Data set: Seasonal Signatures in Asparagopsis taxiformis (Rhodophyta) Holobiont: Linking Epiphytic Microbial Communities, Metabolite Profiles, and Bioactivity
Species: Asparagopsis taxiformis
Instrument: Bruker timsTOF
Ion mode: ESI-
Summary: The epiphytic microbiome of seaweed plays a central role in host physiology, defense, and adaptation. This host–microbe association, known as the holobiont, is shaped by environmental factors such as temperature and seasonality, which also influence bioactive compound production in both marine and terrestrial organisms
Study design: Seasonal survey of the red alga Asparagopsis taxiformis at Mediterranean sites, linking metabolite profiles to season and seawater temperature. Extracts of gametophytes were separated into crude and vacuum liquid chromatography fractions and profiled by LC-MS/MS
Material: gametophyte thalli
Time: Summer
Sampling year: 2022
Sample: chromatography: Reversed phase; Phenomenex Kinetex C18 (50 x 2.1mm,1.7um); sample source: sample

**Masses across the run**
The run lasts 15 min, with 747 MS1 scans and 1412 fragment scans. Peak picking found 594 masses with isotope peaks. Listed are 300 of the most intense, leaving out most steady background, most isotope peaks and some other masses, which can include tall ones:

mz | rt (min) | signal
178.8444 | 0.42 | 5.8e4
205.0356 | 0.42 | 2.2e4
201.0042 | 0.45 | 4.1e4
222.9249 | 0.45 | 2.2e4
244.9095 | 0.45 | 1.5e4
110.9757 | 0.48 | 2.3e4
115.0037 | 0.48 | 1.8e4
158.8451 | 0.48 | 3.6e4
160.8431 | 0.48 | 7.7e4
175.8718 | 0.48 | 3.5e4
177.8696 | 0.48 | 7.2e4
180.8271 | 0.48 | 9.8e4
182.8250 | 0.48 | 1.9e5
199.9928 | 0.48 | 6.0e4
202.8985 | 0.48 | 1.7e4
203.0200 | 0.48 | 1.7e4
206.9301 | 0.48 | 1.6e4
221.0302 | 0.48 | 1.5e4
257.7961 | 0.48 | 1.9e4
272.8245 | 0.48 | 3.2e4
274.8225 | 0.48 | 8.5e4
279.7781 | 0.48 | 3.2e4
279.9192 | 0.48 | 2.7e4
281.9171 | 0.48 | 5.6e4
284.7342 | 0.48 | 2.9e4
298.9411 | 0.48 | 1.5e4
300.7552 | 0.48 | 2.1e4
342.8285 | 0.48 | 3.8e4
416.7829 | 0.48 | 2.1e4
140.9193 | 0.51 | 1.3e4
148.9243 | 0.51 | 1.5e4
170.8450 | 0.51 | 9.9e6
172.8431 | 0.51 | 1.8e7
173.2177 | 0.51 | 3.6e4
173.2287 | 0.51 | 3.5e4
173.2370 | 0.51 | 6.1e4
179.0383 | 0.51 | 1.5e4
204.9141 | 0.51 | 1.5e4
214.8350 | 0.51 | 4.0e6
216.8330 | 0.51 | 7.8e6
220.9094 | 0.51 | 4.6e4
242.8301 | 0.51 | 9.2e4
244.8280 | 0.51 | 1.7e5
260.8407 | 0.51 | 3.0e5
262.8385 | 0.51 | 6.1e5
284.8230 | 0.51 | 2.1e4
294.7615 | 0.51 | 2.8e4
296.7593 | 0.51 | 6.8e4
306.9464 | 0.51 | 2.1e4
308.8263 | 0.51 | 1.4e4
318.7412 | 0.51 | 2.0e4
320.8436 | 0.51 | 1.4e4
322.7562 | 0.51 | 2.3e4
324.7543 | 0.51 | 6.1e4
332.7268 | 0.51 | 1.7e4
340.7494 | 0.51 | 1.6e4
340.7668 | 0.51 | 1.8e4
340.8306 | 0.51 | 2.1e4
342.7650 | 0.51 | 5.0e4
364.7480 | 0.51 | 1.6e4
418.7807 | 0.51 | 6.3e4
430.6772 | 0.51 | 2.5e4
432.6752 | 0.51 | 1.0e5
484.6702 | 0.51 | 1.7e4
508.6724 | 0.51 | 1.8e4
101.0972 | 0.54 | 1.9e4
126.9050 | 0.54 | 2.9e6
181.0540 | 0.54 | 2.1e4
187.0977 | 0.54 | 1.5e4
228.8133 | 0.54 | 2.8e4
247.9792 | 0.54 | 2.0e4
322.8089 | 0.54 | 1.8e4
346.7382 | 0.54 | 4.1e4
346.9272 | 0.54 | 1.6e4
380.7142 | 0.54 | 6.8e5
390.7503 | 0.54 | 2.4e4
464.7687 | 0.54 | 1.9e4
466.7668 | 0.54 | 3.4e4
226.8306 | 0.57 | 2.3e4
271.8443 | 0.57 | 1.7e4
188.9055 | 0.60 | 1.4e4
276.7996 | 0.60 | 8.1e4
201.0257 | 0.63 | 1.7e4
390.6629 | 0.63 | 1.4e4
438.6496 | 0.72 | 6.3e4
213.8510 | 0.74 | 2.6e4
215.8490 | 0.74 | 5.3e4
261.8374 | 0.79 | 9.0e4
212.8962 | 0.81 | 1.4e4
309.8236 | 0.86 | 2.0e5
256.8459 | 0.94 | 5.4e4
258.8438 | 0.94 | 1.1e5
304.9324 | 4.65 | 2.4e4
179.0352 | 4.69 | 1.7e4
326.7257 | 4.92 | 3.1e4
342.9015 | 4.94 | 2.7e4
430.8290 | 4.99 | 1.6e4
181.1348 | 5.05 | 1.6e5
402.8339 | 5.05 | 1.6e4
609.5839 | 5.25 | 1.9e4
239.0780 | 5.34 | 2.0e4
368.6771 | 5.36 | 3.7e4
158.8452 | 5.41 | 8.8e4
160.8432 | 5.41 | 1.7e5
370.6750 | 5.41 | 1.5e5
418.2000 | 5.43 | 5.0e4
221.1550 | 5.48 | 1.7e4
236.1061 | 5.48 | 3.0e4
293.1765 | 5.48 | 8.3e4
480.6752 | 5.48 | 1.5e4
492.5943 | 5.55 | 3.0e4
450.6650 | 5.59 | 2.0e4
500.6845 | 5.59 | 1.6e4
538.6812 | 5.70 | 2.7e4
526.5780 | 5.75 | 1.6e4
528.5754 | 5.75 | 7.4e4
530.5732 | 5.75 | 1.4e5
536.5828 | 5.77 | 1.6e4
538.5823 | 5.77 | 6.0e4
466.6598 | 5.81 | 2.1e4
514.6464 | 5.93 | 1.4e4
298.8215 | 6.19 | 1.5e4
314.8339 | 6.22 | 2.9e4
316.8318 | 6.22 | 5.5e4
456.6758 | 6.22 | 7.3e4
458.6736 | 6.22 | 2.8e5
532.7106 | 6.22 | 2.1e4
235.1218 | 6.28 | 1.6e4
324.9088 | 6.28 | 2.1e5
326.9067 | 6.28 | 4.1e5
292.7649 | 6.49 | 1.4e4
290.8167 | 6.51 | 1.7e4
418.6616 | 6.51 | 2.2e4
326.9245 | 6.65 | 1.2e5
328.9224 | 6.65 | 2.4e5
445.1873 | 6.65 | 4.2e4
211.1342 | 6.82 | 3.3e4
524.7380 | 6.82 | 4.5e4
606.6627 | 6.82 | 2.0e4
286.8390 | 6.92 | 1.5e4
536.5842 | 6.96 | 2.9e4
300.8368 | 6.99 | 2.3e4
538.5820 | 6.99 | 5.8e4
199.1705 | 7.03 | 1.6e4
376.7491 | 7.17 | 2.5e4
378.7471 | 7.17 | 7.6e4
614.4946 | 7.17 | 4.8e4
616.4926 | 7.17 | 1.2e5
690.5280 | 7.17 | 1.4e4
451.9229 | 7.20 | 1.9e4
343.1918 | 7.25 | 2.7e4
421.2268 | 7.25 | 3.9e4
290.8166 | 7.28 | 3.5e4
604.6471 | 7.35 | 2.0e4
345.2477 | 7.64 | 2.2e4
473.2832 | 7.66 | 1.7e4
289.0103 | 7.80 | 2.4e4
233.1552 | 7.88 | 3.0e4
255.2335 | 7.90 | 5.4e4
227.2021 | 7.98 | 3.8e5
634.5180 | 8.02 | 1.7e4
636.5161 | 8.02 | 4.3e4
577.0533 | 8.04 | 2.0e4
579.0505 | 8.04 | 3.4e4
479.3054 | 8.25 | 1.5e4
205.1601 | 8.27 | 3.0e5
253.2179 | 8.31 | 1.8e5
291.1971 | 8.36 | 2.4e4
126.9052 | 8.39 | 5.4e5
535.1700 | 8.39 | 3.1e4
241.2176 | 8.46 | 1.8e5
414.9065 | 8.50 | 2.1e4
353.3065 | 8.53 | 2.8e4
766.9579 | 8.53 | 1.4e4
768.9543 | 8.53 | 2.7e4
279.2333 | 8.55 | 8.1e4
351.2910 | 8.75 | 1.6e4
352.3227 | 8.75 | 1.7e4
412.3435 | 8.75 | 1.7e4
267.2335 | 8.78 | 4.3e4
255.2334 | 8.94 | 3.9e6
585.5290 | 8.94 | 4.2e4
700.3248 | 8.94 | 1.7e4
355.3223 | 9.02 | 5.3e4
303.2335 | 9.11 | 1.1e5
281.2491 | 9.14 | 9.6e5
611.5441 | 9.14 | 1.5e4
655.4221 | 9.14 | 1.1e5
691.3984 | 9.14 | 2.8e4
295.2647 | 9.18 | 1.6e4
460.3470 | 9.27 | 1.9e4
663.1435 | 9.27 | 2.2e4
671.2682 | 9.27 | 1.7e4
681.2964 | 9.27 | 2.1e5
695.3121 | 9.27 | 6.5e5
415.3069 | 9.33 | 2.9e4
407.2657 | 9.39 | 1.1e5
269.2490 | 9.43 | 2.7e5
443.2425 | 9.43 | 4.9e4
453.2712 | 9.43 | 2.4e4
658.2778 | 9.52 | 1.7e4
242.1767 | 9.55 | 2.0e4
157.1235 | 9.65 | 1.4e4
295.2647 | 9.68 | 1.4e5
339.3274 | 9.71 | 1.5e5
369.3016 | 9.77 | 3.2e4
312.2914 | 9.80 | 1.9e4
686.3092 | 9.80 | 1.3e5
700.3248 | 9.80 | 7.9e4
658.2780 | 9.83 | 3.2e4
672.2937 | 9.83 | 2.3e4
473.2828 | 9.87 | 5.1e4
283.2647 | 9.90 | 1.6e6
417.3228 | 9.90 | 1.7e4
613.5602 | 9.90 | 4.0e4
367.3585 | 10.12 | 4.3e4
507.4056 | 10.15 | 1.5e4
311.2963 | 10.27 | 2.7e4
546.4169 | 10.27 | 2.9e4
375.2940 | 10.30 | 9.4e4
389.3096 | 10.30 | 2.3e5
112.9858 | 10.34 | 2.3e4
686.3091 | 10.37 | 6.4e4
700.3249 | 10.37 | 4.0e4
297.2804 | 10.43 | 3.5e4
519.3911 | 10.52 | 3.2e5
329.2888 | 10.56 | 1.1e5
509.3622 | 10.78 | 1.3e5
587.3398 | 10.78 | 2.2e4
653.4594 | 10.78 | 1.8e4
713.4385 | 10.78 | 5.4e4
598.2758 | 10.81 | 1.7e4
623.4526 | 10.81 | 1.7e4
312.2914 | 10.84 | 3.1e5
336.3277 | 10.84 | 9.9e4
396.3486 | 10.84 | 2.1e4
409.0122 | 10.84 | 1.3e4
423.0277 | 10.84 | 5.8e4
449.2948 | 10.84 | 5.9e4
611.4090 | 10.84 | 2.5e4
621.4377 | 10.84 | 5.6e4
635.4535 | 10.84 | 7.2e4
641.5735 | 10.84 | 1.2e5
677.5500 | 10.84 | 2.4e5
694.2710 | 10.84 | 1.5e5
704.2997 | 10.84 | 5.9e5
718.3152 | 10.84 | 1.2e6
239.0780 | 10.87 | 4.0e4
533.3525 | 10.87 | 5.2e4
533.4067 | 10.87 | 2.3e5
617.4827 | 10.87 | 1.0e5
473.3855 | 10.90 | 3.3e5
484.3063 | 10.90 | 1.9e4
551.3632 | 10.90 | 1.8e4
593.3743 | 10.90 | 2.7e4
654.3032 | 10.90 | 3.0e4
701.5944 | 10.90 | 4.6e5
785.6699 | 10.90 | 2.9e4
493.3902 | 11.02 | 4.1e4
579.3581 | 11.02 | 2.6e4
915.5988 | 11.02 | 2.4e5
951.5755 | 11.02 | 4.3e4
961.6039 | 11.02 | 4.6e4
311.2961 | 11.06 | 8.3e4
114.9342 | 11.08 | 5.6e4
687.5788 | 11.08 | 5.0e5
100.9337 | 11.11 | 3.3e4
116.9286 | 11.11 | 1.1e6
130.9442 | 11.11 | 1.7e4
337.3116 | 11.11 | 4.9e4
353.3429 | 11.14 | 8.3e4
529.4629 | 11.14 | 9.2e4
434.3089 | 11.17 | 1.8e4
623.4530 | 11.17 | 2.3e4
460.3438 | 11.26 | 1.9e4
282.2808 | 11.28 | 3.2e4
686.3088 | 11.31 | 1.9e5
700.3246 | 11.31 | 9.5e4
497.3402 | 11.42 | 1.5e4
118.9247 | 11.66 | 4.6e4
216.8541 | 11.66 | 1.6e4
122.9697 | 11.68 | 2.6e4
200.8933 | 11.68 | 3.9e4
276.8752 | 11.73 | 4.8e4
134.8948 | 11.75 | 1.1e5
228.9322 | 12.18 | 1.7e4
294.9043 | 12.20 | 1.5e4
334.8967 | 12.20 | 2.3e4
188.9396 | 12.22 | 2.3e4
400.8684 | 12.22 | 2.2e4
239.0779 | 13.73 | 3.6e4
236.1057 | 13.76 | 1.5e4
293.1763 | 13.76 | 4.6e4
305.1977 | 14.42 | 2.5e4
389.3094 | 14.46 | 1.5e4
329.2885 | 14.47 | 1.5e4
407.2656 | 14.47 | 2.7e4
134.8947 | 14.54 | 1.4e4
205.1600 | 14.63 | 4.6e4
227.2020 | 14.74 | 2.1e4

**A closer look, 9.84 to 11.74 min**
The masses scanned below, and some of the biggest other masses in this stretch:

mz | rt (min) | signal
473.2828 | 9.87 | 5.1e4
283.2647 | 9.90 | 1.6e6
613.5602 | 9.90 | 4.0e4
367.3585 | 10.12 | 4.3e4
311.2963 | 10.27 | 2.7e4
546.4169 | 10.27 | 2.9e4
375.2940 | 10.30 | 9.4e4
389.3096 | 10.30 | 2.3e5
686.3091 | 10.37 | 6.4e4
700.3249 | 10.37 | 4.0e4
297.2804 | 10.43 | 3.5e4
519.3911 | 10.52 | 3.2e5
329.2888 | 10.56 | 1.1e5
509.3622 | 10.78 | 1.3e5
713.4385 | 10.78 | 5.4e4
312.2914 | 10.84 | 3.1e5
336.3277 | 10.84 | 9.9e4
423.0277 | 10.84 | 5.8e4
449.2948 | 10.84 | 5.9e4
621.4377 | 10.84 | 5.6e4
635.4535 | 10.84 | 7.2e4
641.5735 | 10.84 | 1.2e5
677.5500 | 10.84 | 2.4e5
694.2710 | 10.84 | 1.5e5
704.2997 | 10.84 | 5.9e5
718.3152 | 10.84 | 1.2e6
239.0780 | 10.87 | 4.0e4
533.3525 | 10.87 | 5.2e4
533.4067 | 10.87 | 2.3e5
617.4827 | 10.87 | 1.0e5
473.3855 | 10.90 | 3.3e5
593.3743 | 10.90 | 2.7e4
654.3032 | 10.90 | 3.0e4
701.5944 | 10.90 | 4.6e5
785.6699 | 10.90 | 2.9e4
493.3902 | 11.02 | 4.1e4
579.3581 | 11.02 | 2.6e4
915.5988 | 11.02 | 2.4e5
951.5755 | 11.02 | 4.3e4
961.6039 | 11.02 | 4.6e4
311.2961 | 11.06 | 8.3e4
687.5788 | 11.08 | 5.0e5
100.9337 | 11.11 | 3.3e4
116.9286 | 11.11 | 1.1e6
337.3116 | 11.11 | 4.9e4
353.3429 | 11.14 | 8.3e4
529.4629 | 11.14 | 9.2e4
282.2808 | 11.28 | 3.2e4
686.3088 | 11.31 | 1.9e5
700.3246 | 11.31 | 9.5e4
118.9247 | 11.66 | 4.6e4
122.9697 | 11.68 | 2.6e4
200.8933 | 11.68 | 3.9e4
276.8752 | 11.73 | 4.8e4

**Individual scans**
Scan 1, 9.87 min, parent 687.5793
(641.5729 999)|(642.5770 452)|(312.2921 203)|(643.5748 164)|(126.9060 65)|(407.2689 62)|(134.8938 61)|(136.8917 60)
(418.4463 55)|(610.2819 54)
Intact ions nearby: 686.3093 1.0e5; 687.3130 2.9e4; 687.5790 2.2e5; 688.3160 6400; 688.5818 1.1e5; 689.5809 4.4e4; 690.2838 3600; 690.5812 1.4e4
Likely inorganic or metal-containing ion.

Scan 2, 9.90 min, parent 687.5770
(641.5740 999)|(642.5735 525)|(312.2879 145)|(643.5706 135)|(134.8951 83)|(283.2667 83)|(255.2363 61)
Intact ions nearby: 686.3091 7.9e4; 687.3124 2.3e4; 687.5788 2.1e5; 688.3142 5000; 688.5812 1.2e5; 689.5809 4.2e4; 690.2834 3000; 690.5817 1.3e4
Likely inorganic or metal-containing ion.

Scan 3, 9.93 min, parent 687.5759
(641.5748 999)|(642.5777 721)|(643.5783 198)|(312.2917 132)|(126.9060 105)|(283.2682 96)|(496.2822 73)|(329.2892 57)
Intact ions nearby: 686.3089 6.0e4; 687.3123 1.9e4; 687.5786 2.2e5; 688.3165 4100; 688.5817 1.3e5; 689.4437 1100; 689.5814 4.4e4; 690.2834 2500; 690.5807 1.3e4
Likely inorganic or metal-containing ion.

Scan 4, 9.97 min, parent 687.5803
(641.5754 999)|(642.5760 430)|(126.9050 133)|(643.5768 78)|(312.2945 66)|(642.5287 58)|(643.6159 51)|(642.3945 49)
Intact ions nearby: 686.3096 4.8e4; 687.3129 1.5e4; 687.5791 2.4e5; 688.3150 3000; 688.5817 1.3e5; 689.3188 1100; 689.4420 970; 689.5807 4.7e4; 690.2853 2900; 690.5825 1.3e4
Likely inorganic or metal-containing ion.

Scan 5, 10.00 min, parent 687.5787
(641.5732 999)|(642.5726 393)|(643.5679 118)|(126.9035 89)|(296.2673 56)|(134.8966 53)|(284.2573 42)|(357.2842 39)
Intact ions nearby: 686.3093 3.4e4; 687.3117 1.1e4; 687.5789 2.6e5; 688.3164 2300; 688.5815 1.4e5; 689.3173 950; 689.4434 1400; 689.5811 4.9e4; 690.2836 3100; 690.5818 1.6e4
Likely inorganic or metal-containing ion.

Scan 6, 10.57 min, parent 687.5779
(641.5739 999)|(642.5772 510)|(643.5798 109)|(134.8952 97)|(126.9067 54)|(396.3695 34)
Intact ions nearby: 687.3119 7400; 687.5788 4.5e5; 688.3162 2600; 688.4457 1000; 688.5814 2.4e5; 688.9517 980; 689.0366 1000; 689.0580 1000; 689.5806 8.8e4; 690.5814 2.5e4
Likely inorganic or metal-containing ion.

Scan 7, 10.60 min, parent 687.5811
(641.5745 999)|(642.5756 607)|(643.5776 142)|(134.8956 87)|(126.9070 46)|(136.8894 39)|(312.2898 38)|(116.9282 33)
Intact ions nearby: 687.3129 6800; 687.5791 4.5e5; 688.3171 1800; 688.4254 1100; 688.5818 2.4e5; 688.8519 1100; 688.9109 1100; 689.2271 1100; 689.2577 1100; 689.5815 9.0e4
Likely inorganic or metal-containing ion.

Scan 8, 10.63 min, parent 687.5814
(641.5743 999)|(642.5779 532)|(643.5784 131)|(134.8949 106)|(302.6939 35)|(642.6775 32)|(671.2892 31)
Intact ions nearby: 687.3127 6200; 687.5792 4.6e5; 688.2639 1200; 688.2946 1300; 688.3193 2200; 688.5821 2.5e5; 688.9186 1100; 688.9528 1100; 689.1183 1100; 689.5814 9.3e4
Likely inorganic or metal-containing ion.

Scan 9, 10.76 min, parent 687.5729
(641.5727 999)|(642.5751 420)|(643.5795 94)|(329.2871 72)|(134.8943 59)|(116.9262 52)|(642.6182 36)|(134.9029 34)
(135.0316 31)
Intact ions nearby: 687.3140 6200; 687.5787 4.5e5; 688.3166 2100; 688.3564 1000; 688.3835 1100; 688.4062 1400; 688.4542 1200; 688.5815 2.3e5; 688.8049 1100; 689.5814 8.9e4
Likely inorganic or metal-containing ion.

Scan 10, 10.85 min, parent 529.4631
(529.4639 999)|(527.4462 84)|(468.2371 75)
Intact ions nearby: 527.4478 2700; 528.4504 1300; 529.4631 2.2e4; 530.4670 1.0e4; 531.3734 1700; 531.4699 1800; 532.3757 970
Tentative composition C35H61O3-.

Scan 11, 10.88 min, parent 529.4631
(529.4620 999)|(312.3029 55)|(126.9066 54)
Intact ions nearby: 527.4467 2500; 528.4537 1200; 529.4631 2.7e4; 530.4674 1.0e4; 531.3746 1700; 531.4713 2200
Ion formula C35H61O3-; adduct and structure open. A better scan would help confirm this.

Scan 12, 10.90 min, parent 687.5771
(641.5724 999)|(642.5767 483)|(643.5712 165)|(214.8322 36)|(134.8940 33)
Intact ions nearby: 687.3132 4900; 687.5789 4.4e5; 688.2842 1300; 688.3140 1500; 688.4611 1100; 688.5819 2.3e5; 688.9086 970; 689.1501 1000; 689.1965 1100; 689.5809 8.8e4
Likely inorganic or metal-containing ion.

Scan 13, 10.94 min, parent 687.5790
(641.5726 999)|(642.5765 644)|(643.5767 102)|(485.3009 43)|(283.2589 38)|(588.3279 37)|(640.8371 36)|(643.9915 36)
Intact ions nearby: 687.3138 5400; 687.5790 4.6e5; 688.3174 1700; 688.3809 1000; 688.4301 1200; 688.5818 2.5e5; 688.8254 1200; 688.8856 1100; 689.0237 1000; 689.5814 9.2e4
Likely inorganic or metal-containing ion.

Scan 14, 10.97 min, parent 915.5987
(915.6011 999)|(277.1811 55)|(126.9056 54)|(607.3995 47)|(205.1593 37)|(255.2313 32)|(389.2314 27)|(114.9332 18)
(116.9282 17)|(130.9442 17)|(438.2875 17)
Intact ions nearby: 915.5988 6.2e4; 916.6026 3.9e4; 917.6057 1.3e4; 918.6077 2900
Tentative composition C56H83O10-. A better scan would help confirm this.

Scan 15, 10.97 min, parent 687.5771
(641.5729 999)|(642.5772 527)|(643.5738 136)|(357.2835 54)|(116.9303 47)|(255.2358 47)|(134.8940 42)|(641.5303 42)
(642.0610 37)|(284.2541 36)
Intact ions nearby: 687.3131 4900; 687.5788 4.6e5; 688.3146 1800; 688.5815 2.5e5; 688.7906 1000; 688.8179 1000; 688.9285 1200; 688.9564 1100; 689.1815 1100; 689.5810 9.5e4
Likely inorganic or metal-containing ion.

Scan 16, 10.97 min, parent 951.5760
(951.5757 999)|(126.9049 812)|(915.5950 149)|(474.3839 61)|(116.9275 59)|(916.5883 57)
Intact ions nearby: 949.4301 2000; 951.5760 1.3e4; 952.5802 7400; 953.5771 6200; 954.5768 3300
Elutes with scan 14, and the two masses fit one molecule, C56H84O10, as [M-H]- there and [M+Cl]- here. The ion is then C56H84ClO10-.

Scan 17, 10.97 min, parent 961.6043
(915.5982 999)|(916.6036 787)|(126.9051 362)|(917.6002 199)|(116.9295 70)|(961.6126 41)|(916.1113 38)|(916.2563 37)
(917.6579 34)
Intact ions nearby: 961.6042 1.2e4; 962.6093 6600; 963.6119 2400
Comes out with scan 14, and the two masses fit one molecule, C56H84O10, as [M-H]- there and [M+HCOO]- here. From this scan alone: Tentative composition C50H90O15P-.
Annotated peaks:
- m/z 961.6126 C50H90O15P- (precursor)
- m/z 916.6036 C49H89O13P-•
- m/z 915.5982 C49H88O13P-

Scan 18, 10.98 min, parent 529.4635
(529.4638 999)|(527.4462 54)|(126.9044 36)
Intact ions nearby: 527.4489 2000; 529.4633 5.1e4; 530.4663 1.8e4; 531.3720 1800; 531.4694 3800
Tentative composition C35H61O3-.

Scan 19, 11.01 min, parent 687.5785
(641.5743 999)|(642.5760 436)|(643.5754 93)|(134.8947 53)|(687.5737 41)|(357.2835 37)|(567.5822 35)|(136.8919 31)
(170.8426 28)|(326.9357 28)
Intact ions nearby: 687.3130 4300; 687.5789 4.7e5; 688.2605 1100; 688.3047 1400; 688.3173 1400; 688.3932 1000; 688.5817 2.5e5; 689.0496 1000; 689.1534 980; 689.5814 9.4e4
Likely inorganic or metal-containing ion.

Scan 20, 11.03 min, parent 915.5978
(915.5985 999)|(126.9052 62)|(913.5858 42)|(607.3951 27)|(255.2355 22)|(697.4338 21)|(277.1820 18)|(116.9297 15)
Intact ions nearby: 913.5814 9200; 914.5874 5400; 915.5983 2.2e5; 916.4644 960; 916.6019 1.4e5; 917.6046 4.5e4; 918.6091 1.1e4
Tentative composition C56H83O10-. A better scan would help confirm this.

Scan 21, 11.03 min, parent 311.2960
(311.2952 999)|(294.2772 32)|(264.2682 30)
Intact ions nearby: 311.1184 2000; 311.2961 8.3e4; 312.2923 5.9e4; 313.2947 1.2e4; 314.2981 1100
Ion formula C20H39O2-; adduct and structure open. A better scan would help confirm this.

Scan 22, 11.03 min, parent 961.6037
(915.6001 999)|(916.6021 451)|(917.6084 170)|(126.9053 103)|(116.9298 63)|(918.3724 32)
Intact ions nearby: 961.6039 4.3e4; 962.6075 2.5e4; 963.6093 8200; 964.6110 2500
Appears at about the same time as scan 14, and together they fit one molecule, C56H84O10, as [M-H]- there and [M+HCOO]- here. Going by this scan only: Tentative composition C50H90O15P-.
Annotated peaks:
- m/z 915.6001 C49H88O13P-

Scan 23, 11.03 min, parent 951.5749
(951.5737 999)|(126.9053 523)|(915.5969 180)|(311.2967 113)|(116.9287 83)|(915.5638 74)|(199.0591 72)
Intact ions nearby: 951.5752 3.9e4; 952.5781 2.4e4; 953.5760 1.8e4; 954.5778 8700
Appears at about the same time as scan 14, and the two masses fit one molecule, C56H84O10, as [M-H]- there and [M+Cl]- here. That would make the ion C56H84ClO10-.

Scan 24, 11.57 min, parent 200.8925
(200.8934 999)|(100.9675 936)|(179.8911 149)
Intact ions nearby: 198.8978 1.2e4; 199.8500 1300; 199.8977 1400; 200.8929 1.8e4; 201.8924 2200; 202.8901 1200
Likely inorganic or metal-containing ion.

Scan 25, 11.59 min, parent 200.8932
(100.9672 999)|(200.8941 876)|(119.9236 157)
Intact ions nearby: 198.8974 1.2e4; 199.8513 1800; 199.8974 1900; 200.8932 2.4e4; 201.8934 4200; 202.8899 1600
Likely inorganic or metal-containing ion. A better scan would help confirm this.

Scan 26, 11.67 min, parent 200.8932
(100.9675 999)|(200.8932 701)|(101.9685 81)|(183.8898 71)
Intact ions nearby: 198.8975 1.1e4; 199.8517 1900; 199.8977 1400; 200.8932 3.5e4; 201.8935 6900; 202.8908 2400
Likely inorganic or metal-containing ion. A better scan would help confirm this.

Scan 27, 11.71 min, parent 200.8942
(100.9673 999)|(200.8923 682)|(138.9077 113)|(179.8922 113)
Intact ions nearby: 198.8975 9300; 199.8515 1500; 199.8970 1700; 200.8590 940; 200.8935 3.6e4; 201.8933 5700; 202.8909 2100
Likely inorganic or metal-containing ion.

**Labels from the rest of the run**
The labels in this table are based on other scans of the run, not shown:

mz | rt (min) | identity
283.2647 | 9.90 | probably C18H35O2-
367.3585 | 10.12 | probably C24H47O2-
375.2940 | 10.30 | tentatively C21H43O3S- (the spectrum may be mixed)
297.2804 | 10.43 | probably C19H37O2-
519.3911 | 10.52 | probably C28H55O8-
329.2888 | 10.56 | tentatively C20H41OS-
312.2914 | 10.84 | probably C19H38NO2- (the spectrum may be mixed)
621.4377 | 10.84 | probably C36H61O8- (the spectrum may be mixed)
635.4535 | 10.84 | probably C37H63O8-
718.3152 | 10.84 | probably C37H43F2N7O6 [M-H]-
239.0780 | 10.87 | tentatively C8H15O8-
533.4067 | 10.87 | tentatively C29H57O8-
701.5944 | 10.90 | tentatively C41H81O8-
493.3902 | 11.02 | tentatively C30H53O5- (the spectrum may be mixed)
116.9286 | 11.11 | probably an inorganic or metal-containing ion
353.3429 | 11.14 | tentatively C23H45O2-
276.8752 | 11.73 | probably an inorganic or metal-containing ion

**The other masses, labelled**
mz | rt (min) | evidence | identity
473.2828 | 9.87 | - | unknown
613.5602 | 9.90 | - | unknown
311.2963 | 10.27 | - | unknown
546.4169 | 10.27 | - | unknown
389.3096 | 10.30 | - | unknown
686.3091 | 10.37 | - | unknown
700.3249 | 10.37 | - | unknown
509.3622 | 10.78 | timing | probably [M+Cl]- of the molecule that gives 533.4067 (tentatively C27H54O6)
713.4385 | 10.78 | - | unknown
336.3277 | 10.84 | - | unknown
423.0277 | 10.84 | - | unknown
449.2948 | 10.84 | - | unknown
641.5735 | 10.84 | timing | probably [M-H]- of the molecule that gives 701.5944 (tentatively C39H78O6)
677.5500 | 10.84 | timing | probably [M+Cl]- of the molecule that gives 701.5944 (tentatively C39H78O6)
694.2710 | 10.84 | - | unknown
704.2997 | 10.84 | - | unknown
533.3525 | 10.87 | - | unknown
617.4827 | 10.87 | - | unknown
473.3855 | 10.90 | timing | probably [M-H]- of the molecule that gives 533.4067 (tentatively C27H54O6)
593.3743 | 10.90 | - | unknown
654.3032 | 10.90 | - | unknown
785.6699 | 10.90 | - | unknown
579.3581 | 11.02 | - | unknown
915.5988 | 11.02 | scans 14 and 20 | tentatively C56H83O10-, which with 951.5755 fits [M-H]- of C56H84O10
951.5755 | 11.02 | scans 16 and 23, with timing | probably [M+Cl]- of the molecule that gives 915.5988 (tentatively C56H84O10)
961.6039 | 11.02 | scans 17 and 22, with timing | tentatively C50H90O15P-, though it may just be [M+HCOO]- of the molecule that gives 915.5988 (tentatively C56H84O10)
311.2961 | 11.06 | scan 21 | probably C20H39O2-
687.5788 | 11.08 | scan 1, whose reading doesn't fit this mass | unknown
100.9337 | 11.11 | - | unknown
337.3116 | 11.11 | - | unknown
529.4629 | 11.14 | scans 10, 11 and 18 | tentatively C35H61O3-
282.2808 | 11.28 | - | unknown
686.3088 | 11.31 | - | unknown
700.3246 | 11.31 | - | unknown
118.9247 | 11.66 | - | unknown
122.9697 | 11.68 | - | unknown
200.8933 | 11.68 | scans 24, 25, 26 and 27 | probably an inorganic or metal-containing ion

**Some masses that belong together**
- At 10.87 min, 3 masses probably come from one molecule, C27H54O6: 533.4067 [M+CH3COO]-, 473.3855 [M-H]- and 509.3622 [M+Cl]-.
- At 10.90 min, 3 masses probably come from one molecule, C39H78O6: 701.5944 [M+CH3COO]-, 641.5735 [M-H]- and 677.5500 [M+Cl]-.
- At 11.02 min, 2 masses probably come from one molecule, C56H84O10: 915.5988 [M-H]- and 951.5755 [M+Cl]-.